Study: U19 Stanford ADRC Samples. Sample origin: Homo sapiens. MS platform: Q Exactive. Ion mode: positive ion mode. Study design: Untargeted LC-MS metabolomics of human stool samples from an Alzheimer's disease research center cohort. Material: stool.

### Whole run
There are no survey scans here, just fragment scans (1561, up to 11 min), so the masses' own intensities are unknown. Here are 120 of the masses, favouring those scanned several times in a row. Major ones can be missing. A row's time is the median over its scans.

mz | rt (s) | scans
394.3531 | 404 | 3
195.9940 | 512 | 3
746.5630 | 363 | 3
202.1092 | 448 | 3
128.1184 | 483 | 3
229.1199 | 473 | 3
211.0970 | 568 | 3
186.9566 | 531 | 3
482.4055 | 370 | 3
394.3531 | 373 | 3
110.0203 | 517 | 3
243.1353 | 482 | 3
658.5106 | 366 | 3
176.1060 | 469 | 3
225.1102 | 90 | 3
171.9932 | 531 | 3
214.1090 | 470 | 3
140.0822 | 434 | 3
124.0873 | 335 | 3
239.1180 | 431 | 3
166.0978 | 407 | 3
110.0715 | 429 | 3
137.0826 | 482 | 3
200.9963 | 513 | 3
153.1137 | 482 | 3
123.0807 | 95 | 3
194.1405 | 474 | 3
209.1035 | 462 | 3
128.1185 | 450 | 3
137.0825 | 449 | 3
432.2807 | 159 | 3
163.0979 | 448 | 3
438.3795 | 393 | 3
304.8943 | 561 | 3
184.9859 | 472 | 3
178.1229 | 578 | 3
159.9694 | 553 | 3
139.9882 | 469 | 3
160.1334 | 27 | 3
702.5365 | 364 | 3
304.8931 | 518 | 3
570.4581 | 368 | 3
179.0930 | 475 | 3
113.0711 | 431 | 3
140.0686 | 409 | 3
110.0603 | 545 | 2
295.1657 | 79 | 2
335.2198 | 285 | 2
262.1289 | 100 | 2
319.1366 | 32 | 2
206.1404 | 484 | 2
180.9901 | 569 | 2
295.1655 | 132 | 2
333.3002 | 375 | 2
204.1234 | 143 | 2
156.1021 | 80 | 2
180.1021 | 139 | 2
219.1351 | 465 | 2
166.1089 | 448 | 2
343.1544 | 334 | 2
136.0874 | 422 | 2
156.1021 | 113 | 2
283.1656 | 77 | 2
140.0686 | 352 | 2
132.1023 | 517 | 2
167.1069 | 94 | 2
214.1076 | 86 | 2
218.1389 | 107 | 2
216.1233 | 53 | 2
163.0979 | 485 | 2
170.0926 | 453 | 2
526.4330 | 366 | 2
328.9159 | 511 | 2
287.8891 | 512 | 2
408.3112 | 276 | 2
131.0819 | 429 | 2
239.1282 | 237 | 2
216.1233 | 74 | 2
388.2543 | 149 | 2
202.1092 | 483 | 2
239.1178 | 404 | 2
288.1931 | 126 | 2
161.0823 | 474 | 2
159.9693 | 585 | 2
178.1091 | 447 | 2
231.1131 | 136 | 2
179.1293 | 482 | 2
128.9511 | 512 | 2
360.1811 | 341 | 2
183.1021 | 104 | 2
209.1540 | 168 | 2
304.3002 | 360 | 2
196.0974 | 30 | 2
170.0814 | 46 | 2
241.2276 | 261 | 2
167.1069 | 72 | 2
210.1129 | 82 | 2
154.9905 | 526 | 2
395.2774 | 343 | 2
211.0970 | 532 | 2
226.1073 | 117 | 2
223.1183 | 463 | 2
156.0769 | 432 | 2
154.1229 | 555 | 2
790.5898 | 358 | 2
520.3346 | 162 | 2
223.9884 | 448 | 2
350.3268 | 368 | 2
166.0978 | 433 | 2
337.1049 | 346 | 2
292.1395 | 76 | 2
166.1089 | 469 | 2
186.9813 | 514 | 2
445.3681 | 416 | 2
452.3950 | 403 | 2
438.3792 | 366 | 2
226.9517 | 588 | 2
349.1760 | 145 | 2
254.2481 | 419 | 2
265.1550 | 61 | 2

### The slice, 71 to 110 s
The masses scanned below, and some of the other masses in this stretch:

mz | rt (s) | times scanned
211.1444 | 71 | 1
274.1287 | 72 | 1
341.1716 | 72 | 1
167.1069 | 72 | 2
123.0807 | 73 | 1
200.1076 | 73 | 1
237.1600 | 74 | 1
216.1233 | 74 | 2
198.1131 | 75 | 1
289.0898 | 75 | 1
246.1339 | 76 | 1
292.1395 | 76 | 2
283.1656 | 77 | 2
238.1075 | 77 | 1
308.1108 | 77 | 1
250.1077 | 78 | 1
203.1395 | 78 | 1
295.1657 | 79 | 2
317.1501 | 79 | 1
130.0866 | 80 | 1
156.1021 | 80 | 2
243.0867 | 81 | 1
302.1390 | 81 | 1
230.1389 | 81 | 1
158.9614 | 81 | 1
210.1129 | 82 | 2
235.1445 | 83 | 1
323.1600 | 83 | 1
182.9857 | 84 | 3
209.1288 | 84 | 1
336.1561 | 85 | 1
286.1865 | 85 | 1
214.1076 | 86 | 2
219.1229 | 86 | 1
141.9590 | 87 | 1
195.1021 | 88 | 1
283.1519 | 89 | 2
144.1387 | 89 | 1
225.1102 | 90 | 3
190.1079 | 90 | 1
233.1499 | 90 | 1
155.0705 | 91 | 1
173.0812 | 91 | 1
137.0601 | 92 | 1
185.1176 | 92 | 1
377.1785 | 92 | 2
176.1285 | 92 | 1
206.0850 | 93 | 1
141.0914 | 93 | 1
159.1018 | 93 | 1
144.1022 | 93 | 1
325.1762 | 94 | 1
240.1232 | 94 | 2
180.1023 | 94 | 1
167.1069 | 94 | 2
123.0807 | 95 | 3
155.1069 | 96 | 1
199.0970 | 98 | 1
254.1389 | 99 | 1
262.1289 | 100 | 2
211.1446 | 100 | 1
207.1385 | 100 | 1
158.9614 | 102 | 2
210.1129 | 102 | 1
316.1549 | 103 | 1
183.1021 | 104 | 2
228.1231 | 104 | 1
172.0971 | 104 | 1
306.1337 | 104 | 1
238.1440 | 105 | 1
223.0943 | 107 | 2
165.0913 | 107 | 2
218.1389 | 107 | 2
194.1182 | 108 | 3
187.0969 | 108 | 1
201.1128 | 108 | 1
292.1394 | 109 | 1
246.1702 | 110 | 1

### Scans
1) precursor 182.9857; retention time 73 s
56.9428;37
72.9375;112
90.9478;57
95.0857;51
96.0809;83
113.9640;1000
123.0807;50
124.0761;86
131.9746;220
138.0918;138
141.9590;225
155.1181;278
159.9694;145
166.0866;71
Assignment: Reads as inorganic or metal-containing ion.

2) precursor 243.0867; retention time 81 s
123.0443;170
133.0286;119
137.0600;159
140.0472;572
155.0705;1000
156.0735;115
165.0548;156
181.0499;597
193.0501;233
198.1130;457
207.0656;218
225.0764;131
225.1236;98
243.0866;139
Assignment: C11H15O6+; most likely C11H14O6 as [M+H]+. No structure assigned.
Possible structures for C11H14O6 [M+H]+ (probability): 2,3-dihydroxy-1-(4-hydroxy-3,5-dimethoxyphenyl)propan-1-one, COc1cc(C(=O)C(O)CO)cc(OC)c1O 44%; other 56%
Peak formulas, by exact mass: m/z 123.0443 C7H7O2+; m/z 133.0286 C8H5O2+; m/z 137.0600 C8H9O2+; m/z 140.0472 C7H8O3+•; m/z 155.0705 C8H11O3+ (loss of C3H4O3); m/z 165.0548 C9H9O3+ (loss of C2H6O3); m/z 181.0499 C9H9O4+ (loss of C2H6O2); m/z 193.0501 C10H9O4+; m/z 207.0656 C11H11O4+ (loss of 2 H2O); m/z 225.0764 C11H13O5+ (loss of H2O); m/z 243.0866 C11H15O6+ precursor

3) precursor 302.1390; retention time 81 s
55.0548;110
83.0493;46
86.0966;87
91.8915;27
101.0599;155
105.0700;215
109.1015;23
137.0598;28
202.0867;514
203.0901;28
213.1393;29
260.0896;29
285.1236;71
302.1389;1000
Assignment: Tentative composition C17H20NO4+.
Peak formulas, by exact mass: m/z 55.0548 C4H7+; m/z 83.0493 C5H7O+; m/z 86.0966 C5H12N+; m/z 101.0599 C5H9O2+; m/z 105.0700 C8H9+; m/z 109.1015 C8H13+; m/z 137.0598 C8H9O2+; m/z 202.0867 C12H12NO2+; m/z 302.1389 C17H20NO4+ precursor

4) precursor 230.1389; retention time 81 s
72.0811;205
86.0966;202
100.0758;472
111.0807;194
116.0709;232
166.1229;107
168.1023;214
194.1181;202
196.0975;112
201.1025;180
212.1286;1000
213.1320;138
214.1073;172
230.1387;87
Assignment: C11H20NO4+; most likely C11H19NO4 as [M+H]+. No structure assigned. Likely class: Carboxylic acids and derivatives.
Peak formulas, by exact mass: m/z 72.0811 C4H10N+; m/z 86.0966 C5H12N+; m/z 100.0758 C5H10NO+; m/z 111.0807 C7H11O+; m/z 116.0709 C5H10NO2+; m/z 166.1229 C10H16NO+ (loss of CH2O2 + H2O); m/z 168.1023 C9H14NO2+ (loss of C2H6O2); m/z 194.1181 C11H16NO2+ (loss of 2 H2O); m/z 196.0975 C10H14NO3+; m/z 212.1286 C11H18NO3+ (loss of H2O); m/z 214.1073 C10H16NO4+ (loss of CH4); m/z 230.1387 C11H20NO4+ precursor

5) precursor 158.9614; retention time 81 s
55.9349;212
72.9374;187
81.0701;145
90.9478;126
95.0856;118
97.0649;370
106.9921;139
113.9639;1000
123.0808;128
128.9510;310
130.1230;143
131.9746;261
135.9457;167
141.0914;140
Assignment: Reads as salt cluster ion.

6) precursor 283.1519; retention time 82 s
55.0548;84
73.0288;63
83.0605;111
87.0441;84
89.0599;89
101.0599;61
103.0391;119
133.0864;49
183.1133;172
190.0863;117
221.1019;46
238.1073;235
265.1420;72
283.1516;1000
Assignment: Tentative composition C13H24NaO5+. This spectrum alone may not be enough to confirm it.

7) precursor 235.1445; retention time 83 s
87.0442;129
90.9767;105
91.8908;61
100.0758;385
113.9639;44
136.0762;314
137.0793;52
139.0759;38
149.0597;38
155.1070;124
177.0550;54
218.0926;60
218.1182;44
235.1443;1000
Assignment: Composition C13H19N2O2+; not identified further.
Peak formulas, by exact mass: m/z 87.0442 C4H7O2+; m/z 100.0758 C5H10NO+; m/z 136.0762 C8H10NO+ (loss of C5H9NO); m/z 139.0759 C8H11O2+ (loss of C5H8N2); m/z 149.0597 C9H9O2+ (loss of C4H10N2); m/z 155.1070 C9H15O2+ (loss of C4H4N2); m/z 218.1182 C13H16NO2+ (loss of NH3); m/z 235.1443 C13H19N2O2+ precursor

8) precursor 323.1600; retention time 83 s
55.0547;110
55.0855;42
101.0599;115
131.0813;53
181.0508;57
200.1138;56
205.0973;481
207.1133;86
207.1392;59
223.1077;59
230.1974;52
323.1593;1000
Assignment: C16H23N2O5+; most likely C16H22N2O5 as [M+H]+. No structure assigned. This scan alone may not settle the call.
Peak formulas, by exact mass: m/z 55.0547 C4H7+; m/z 101.0599 C5H9O2+; m/z 131.0813 C5H11N2O2+; m/z 181.0508 C9H9O4+; m/z 205.0973 C11H13N2O2+; m/z 207.1133 C11H15N2O2+; m/z 207.1392 C13H19O2+; m/z 223.1077 C11H15N2O3+; m/z 323.1593 C16H23N2O5+ precursor

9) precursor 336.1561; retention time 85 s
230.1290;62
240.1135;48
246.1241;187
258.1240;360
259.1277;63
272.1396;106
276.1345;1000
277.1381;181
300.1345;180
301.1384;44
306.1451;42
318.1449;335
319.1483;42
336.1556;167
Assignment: C16H22N3O5+; most likely C16H21N3O5 as [M+H]+. No structure assigned.
Peak formulas, by exact mass: m/z 230.1290 C13H16N3O+; m/z 240.1135 C14H14N3O+; m/z 246.1241 C13H16N3O2+ (loss of C3H6O3); m/z 258.1240 C14H16N3O2+ (loss of C2H6O3); m/z 272.1396 C15H18N3O2+ (loss of CH2O2 + H2O); m/z 276.1345 C14H18N3O3+ (loss of C2H4O2); m/z 300.1345 C16H18N3O3+ (loss of 2 H2O); m/z 306.1451 C15H20N3O4+ (loss of CH2O); m/z 318.1449 C16H20N3O4+ (loss of H2O); m/z 336.1556 C16H22N3O5+ precursor

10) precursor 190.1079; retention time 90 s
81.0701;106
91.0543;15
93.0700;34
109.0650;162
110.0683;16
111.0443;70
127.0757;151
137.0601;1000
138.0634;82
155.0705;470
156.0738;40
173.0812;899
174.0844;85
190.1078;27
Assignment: C8H16NO4+; most likely C8H12O4 as [M+NH4]+. No structure assigned.
Peak formulas, by exact mass: m/z 81.0701 C6H9+; m/z 109.0650 C7H9O+; m/z 111.0443 C6H7O2+; m/z 127.0757 C7H11O2+ (loss of CH5NO2); m/z 137.0601 C8H9O2+ (loss of 2 H2O + NH3); m/z 155.0705 C8H11O3+ (loss of H2O + NH3); m/z 173.0812 C8H13O4+ (loss of NH3); m/z 190.1078 C8H16NO4+ precursor

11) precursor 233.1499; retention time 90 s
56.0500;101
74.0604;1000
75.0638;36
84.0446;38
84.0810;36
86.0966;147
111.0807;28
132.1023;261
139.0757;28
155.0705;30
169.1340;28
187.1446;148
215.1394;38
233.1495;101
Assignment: C10H21N2O4+; most likely C10H20N2O4 as [M+H]+. No structure assigned. Likely class: Carboxylic acids and derivatives.
Peak formulas, by exact mass: m/z 56.0500 C3H6N+; m/z 74.0604 C3H8NO+; m/z 86.0966 C5H12N+; m/z 132.1023 C6H14NO2+; m/z 187.1446 C9H19N2O2+ (loss of CH2O2); m/z 233.1495 C10H21N2O4+ precursor

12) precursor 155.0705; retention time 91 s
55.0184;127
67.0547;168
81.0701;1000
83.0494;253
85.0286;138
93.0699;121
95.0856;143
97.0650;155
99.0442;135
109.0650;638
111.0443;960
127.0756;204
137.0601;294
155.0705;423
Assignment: Composition C8H11O3+; not identified further.
Peak formulas, by exact mass: m/z 55.0184 C3H3O+; m/z 67.0547 C5H7+ (loss of C3H4O3); m/z 81.0701 C6H9+ (loss of C2H2O3); m/z 83.0494 C5H7O+ (loss of C3H4O2); m/z 85.0286 C4H5O2+ (loss of C4H6O); m/z 93.0699 C7H9+ (loss of CH2O3); m/z 97.0650 C6H9O+ (loss of C2H2O2); m/z 99.0442 C5H7O2+ (loss of C3H4O); m/z 109.0650 C7H9O+ (loss of CH2O2); m/z 111.0443 C6H7O2+ (loss of C2H4O); m/z 127.0756 C7H11O2+ (loss of CO); m/z 137.0601 C8H9O2+ (loss of H2O); m/z 155.0705 C8H11O3+ precursor

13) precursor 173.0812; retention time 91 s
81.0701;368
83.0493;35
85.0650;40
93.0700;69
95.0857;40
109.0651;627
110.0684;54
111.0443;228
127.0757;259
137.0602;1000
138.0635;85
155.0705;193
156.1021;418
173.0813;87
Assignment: Composition C8H13O4+; not identified further.
Peak formulas, by exact mass: m/z 81.0701 C6H9+ (loss of C2H4O4); m/z 93.0700 C7H9+ (loss of CH4O4); m/z 109.0651 C7H9O+ (loss of CH2O2 + H2O); m/z 111.0443 C6H7O2+ (loss of C2H6O2); m/z 127.0757 C7H11O2+ (loss of CH2O2); m/z 137.0602 C8H9O2+ (loss of 2 H2O); m/z 155.0705 C8H11O3+ (loss of H2O); m/z 173.0813 C8H13O4+ precursor

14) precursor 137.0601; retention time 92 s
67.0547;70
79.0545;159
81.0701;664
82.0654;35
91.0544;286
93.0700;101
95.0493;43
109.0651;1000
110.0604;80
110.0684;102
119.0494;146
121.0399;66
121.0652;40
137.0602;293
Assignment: Composition C8H9O2+; not identified further.
Peak formulas, by exact mass: m/z 67.0547 C5H7+ (loss of C3H2O2); m/z 79.0545 C6H7+ (loss of C2H2O2); m/z 81.0701 C6H9+ (loss of C2O2); m/z 91.0544 C7H7+ (loss of CH2O2); m/z 93.0700 C7H9+ (loss of CO2); m/z 95.0493 C6H7O+ (loss of C2H2O); m/z 109.0651 C7H9O+ (loss of CO); m/z 119.0494 C8H7O+ (loss of H2O); m/z 137.0602 C8H9O2+ precursor

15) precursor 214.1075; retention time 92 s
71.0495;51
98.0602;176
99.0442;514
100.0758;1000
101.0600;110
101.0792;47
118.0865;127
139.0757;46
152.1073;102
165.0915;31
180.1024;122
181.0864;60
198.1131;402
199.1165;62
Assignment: Composition C10H16NO4+; not identified further.
Peak formulas, by exact mass: m/z 71.0495 C4H7O+; m/z 98.0602 C5H8NO+; m/z 99.0442 C5H7O2+; m/z 100.0758 C5H10NO+; m/z 101.0600 C5H9O2+; m/z 118.0865 C5H12NO2+ (loss of C5H4O2); m/z 139.0757 C8H11O2+ (loss of C2H5NO2); m/z 152.1073 C9H14NO+ (loss of CH2O3)

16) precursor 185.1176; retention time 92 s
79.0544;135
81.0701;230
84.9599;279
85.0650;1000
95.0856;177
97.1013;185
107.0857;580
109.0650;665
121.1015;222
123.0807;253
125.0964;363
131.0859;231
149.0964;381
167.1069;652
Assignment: Composition C10H17O3+; not identified further.
Peak formulas, by exact mass: m/z 79.0544 C6H7+; m/z 81.0701 C6H9+; m/z 85.0650 C5H9O+; m/z 95.0856 C7H11+ (loss of C3H6O3); m/z 97.1013 C7H13+ (loss of C3H4O3); m/z 107.0857 C8H11+ (loss of C2H6O3); m/z 109.0650 C7H9O+ (loss of C3H8O2); m/z 121.1015 C9H13+ (loss of CH2O2 + H2O); m/z 123.0807 C8H11O+ (loss of C2H6O2); m/z 125.0964 C8H13O+ (loss of C2H4O2); m/z 131.0859 C10H11+ (loss of 3 H2O); m/z 149.0964 C10H13O+ (loss of 2 H2O); m/z 167.1069 C10H15O2+ (loss of H2O)

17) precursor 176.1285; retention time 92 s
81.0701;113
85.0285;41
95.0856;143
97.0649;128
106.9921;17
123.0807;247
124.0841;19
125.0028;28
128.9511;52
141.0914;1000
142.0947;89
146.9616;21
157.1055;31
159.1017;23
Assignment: C8H18NO3+; most likely C8H14O3 as [M+NH4]+. No structure assigned.
Peak formulas, by exact mass: m/z 81.0701 C6H9+; m/z 85.0285 C4H5O2+; m/z 95.0856 C7H11+; m/z 97.0649 C6H9O+; m/z 123.0807 C8H11O+ (loss of 2 H2O + NH3); m/z 141.0914 C8H13O2+ (loss of H2O + NH3)

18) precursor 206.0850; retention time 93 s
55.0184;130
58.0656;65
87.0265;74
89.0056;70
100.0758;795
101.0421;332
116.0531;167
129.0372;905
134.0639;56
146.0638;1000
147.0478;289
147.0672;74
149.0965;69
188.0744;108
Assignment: C8H16NO3S+; most likely C8H15NO3S as [M+H]+. No structure assigned. Likely class: Carboxylic acids and derivatives.
Possible structures for C8H15NO3S [M+H]+ (probability): 3-[(2R)-2-acetamidopropyl]sulfanylpropanoic acid, CC(=O)NC(C)CSCCC(=O)O 12%; 3-(3-acetamidopropylsulfanyl)propanoic acid, CC(=O)NCCCSCCC(=O)O 8%; other 80%
Peak formulas, by exact mass: m/z 55.0184 C3H3O+; m/z 58.0656 C3H8N+; m/z 87.0265 C4H7S+; m/z 89.0056 C3H5OS+; m/z 100.0758 C5H10NO+; m/z 101.0421 C5H9S+; m/z 116.0531 C5H10NS+ (loss of C3H6O3); m/z 129.0372 C6H9OS+ (loss of C2H7NO2); m/z 134.0639 C5H12NOS+ (loss of C3H4O2); m/z 146.0638 C6H12NOS+ (loss of C2H4O2); m/z 147.0478 C6H11O2S+ (loss of C2H5NO); m/z 188.0744 C8H14NO2S+ (loss of H2O)

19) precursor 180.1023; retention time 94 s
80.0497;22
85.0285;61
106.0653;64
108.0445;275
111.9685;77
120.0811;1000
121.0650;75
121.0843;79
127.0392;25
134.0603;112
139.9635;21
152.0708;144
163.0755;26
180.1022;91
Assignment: C10H14NO2+; most likely C10H13NO2 as [M+H]+. No structure assigned.
Peak formulas, by exact mass: m/z 85.0285 C4H5O2+ (loss of C6H9N); m/z 106.0653 C7H8N+ (loss of C3H6O2); m/z 108.0445 C6H6NO+ (loss of C4H8O); m/z 120.0811 C8H10N+ (loss of C2H4O2); m/z 121.0650 C8H9O+ (loss of C2H5NO); m/z 134.0603 C8H8NO+ (loss of C2H6O); m/z 152.0708 C8H10NO2+ (loss of C2H4); m/z 180.1022 C10H14NO2+ precursor

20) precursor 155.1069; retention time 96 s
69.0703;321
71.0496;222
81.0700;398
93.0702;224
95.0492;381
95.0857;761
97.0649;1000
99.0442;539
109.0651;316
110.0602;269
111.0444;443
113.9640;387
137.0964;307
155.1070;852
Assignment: C9H15O2+; most likely C9H14O2 as [M+H]+. No structure assigned.
Possible structures for C9H14O2 [M+H]+ (probability): 4-methyloct-3-ene-2,7-dione, CC(=O)C=C(C)CCC(C)=O 6%; 3-methyloct-3-ene-2,7-dione, CC(=O)CCC=C(C)C(C)=O 6%; other 88%
Peak formulas, by exact mass: m/z 69.0703 C5H9+ (loss of C4H6O2); m/z 71.0496 C4H7O+ (loss of C5H8O); m/z 81.0700 C6H9+ (loss of C3H6O2); m/z 93.0702 C7H9+ (loss of C2H6O2); m/z 95.0492 C6H7O+ (loss of C3H8O); m/z 95.0857 C7H11+ (loss of C2H4O2); m/z 97.0649 C6H9O+ (loss of C3H6O); m/z 99.0442 C5H7O2+ (loss of C4H8); m/z 109.0651 C7H9O+ (loss of C2H6O); m/z 111.0444 C6H7O2+ (loss of C3H8); m/z 137.0964 C9H13O+ (loss of H2O); m/z 155.1070 C9H15O2+ precursor

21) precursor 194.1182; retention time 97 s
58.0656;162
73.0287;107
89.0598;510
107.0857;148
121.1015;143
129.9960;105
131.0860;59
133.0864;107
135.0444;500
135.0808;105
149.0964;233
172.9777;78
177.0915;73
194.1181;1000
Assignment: Composition C11H16NO2+; not identified further.
Peak formulas, by exact mass: m/z 73.0287 C3H5O2+; m/z 107.0857 C8H11+ (loss of C3H5NO2); m/z 121.1015 C9H13+ (loss of C2H3NO2); m/z 131.0860 C10H11+ (loss of CH5NO2); m/z 135.0444 C8H7O2+ (loss of C3H9N); m/z 135.0808 C9H11O+ (loss of C2H5NO); m/z 149.0964 C10H13O+ (loss of CH3NO); m/z 177.0915 C11H13O2+ (loss of NH3); m/z 194.1181 C11H16NO2+ precursor

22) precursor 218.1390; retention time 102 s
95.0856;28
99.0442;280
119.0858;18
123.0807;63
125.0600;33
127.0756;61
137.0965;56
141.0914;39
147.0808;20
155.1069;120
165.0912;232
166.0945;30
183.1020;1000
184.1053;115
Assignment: C10H20NO4+; most likely C10H16O4 as [M+NH4]+. No structure assigned.
Possible structures for C10H16O4 [M+NH4]+ (probability): 6,9-dioxo-decanoic acid, CC(=O)CCC(=O)CCCCC(=O)O 18%; other 82%
Peak formulas, by exact mass: m/z 99.0442 C5H7O2+; m/z 123.0807 C8H11O+; m/z 127.0756 C7H11O2+ (loss of C3H9NO2); m/z 137.0965 C9H13O+; m/z 155.1069 C9H15O2+ (loss of CH5NO2); m/z 165.0912 C10H13O2+ (loss of 2 H2O + NH3); m/z 183.1020 C10H15O3+ (loss of H2O + NH3)

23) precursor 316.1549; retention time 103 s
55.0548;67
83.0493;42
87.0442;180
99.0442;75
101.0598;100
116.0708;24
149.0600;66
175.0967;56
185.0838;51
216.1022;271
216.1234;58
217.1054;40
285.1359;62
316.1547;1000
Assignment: Composition C18H22NO4+; not identified further.
Peak formulas, by exact mass: m/z 55.0548 C4H7+; m/z 83.0493 C5H7O+; m/z 87.0442 C4H7O2+; m/z 99.0442 C5H7O2+; m/z 101.0598 C5H9O2+; m/z 116.0708 C5H10NO2+; m/z 149.0600 C9H9O2+; m/z 175.0967 C8H15O4+; m/z 185.0838 C12H11NO+•; m/z 216.1022 C13H14NO2+; m/z 216.1234 C10H18NO4+; m/z 285.1359 C17H19NO3+•; m/z 316.1547 C18H22NO4+ precursor

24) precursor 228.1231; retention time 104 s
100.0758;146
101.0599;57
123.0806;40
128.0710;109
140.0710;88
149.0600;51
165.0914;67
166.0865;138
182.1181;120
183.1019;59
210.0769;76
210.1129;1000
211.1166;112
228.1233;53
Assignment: C11H18NO4+; most likely C11H17NO4 as [M+H]+. No structure assigned.
Peak formulas, by exact mass: m/z 100.0758 C5H10NO+; m/z 101.0599 C5H9O2+; m/z 128.0710 C6H10NO2+; m/z 140.0710 C7H10NO2+ (loss of C4H8O2); m/z 149.0600 C9H9O2+; m/z 165.0914 C10H13O2+ (loss of CH5NO2); m/z 166.0865 C9H12NO2+ (loss of C2H6O2); m/z 182.1181 C10H16NO2+ (loss of CH2O2); m/z 183.1019 C10H15O3+ (loss of CH3NO); m/z 210.1129 C11H16NO3+ (loss of H2O); m/z 228.1233 C11H18NO4+ precursor

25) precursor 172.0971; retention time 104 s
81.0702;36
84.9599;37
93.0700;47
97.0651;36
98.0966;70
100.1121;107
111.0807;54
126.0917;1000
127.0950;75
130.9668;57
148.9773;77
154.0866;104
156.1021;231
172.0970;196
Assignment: C8H14NO3+; most likely C8H13NO3 as [M+H]+. No structure assigned. Likely class: Carboxylic acids and derivatives.
Peak formulas, by exact mass: m/z 93.0700 C7H9+ (loss of CH5NO3); m/z 98.0966 C6H12N+ (loss of C2H2O3); m/z 100.1121 C6H14N+ (loss of C2O3); m/z 111.0807 C7H11O+ (loss of CH3NO2); m/z 126.0917 C7H12NO+ (loss of CH2O2); m/z 154.0866 C8H12NO2+ (loss of H2O); m/z 172.0970 C8H14NO3+ precursor

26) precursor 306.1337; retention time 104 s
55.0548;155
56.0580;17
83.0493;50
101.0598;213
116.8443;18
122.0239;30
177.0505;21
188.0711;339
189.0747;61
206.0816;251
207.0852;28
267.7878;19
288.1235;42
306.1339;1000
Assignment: Tentative composition C16H20NO5+.
Peak formulas, by exact mass: m/z 55.0548 C4H7+; m/z 83.0493 C5H7O+; m/z 101.0598 C5H9O2+; m/z 122.0239 C6H4NO2+; m/z 188.0711 C11H10NO2+; m/z 206.0816 C11H12NO3+; m/z 288.1235 C16H18NO4+ (loss of H2O); m/z 306.1339 C16H20NO5+ precursor

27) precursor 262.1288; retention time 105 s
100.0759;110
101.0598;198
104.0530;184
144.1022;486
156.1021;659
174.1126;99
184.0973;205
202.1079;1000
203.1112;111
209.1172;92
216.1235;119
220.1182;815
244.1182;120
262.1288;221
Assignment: C11H20NO6+; most likely C11H19NO6 as [M+H]+. No structure assigned.
Peak formulas, by exact mass: m/z 100.0759 C5H10NO+; m/z 101.0598 C5H9O2+; m/z 144.1022 C7H14NO2+; m/z 156.1021 C8H14NO2+; m/z 174.1126 C8H16NO3+ (loss of C3H4O3); m/z 184.0973 C9H14NO3+ (loss of C2H6O3); m/z 202.1079 C9H16NO4+ (loss of C2H4O2); m/z 216.1235 C10H18NO4+ (loss of CH2O2); m/z 220.1182 C9H18NO5+ (loss of C2H2O); m/z 244.1182 C11H18NO5+ (loss of H2O); m/z 262.1288 C11H20NO6+ precursor

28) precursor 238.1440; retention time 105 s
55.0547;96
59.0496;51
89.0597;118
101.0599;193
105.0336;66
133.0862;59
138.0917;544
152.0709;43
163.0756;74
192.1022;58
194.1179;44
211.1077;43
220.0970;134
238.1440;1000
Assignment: Composition C13H20NO3+; not identified further.
Peak formulas, by exact mass: m/z 55.0547 C4H7+; m/z 59.0496 C3H7O+; m/z 101.0599 C5H9O2+; m/z 105.0336 C7H5O+; m/z 138.0917 C8H12NO+; m/z 152.0709 C8H10NO2+ (loss of C5H10O); m/z 163.0756 C10H11O2+ (loss of C3H9NO); m/z 192.1022 C11H14NO2+ (loss of C2H6O); m/z 194.1179 C11H16NO2+ (loss of C2H4O); m/z 238.1440 C13H20NO3+ precursor

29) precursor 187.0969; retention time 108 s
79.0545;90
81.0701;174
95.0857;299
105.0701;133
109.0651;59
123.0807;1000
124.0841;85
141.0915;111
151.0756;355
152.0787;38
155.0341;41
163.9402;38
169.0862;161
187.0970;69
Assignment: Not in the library, but it fragments like Azelaic acid (O=C(O)CCCCCCCC(=O)O) offset by -2.0157 = -H2. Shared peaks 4, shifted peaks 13. Likely C9H14O4, observed as [M+H]+. The formula is firmer than the structure.
Peak formulas, by exact mass: m/z 79.0545 C6H7+; m/z 81.0701 C6H9+; m/z 95.0857 C7H11+ (loss of C2H4O4); m/z 105.0701 C8H9+; m/z 109.0651 C7H9O+ (loss of C2H6O3); m/z 123.0807 C8H11O+ (loss of CH2O2 + H2O); m/z 141.0915 C8H13O2+ (loss of CH2O2); m/z 151.0756 C9H11O2+ (loss of 2 H2O); m/z 169.0862 C9H13O3+ (loss of H2O); m/z 187.0970 C9H15O4+ precursor

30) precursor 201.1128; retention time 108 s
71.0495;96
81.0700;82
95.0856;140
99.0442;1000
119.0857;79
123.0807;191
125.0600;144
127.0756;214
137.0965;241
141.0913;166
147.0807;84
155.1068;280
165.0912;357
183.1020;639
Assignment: Comes out with scan 22, and the two masses fit one molecule, C10H16O4, as [M+NH4]+ there and [M+H]+ here. That would make the ion C10H17O4+.
Peak formulas, by exact mass: m/z 71.0495 C4H7O+; m/z 81.0700 C6H9+; m/z 95.0856 C7H11+; m/z 99.0442 C5H7O2+; m/z 119.0857 C9H11+; m/z 123.0807 C8H11O+ (loss of C2H6O3); m/z 125.0600 C7H9O2+ (loss of C3H8O2); m/z 127.0756 C7H11O2+ (loss of C3H6O2); m/z 137.0965 C9H13O+ (loss of CH2O2 + H2O); m/z 141.0913 C8H13O2+ (loss of C2H4O2); m/z 147.0807 C10H11O+ (loss of 3 H2O); m/z 155.1068 C9H15O2+ (loss of CH2O2); m/z 165.0912 C10H13O2+ (loss of 2 H2O); m/z 183.1020 C10H15O3+ (loss of H2O)

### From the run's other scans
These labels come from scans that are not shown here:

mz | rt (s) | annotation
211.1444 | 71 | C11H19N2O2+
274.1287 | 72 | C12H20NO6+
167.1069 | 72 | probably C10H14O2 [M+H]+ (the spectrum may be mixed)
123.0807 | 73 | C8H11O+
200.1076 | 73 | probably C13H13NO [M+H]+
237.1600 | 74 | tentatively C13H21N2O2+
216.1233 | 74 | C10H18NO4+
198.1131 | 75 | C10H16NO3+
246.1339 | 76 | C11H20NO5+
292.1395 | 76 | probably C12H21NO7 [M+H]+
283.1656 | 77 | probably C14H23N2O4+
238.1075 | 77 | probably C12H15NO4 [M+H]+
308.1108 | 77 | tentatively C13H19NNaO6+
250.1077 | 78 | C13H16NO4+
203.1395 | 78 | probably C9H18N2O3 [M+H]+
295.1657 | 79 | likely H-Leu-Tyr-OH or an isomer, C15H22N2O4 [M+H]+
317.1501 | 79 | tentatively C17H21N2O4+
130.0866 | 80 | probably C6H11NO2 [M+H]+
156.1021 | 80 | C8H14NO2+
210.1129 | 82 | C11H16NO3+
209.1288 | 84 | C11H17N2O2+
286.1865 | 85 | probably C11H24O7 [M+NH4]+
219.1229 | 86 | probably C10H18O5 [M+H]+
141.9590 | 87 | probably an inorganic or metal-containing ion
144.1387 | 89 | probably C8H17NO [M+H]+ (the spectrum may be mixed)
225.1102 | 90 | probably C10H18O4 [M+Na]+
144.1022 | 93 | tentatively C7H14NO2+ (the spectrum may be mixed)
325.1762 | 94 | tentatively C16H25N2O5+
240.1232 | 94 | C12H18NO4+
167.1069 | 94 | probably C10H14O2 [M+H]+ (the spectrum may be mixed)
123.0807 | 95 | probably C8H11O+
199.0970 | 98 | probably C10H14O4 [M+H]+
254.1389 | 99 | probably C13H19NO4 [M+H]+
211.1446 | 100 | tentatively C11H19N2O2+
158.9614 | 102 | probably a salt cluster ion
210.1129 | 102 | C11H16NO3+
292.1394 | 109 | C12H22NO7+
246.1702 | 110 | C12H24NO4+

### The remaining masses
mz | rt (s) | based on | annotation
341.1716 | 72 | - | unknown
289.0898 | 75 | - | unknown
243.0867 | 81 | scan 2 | probably C11H14O6 [M+H]+
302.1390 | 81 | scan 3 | tentatively C17H20NO4+
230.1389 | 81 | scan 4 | probably C11H19NO4 [M+H]+
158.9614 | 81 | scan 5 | probably a salt cluster ion
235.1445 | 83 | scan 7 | C13H19N2O2+
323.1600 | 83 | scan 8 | probably C16H22N2O5 [M+H]+
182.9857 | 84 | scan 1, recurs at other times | probably an inorganic or metal-containing ion (perhaps background, or a peak's tail)
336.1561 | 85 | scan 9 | probably C16H21N3O5 [M+H]+
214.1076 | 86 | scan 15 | C10H16NO4+
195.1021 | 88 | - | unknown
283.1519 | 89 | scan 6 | tentatively C13H24NaO5+
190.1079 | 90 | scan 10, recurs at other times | probably C8H12O4 [M+NH4]+ (perhaps background, or a peak's tail)
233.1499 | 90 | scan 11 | probably C10H20N2O4 [M+H]+
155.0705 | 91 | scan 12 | C8H11O3+
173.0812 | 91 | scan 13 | C8H13O4+
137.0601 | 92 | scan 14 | C8H9O2+
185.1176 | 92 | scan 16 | C10H17O3+
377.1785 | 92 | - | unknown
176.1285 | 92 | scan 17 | probably C8H14O3 [M+NH4]+
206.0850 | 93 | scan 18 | probably C8H15NO3S [M+H]+
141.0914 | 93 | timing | probably [M+H-H2O]+ of the molecule that gives 176.1285 (C8H14O3)
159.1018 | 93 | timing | probably [M+H]+ of the molecule that gives 176.1285 (C8H14O3)
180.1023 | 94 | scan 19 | probably C10H13NO2 [M+H]+
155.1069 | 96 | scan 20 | probably C9H14O2 [M+H]+
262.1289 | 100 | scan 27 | probably C11H19NO6 [M+H]+
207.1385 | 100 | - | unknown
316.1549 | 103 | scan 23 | C18H22NO4+
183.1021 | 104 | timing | probably [M+H-H2O]+ of the molecule that gives 218.1389 (C10H16O4)
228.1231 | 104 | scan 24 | probably C11H17NO4 [M+H]+
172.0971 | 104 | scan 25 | probably C8H13NO3 [M+H]+
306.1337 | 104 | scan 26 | tentatively C16H20NO5+
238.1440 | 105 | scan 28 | C13H20NO3+
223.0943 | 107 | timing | probably [M+Na]+ of the molecule that gives 218.1389 (C10H16O4)
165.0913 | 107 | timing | probably [M+H-2H2O]+ of the molecule that gives 218.1389 (C10H16O4)
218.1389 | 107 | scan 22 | probably C10H16O4 [M+NH4]+
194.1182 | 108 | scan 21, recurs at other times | C11H16NO2+ (perhaps background, or a peak's tail)
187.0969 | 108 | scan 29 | probably C9H14O4 [M+H]+
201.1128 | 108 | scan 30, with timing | probably [M+H]+ of the molecule that gives 218.1389 (C10H16O4)

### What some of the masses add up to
- At 92 s, 3 masses probably come from one molecule, C8H14O3: 176.1285 [M+NH4]+, 159.1018 [M+H]+ and 141.0914 [M+H-H2O]+.
- At 107 s, 5 masses probably come from one molecule, C10H16O4: 218.1389 [M+NH4]+, 201.1128 [M+H]+, 223.0943 [M+Na]+, 183.1021 [M+H-H2O]+ and 165.0913 [M+H-2H2O]+.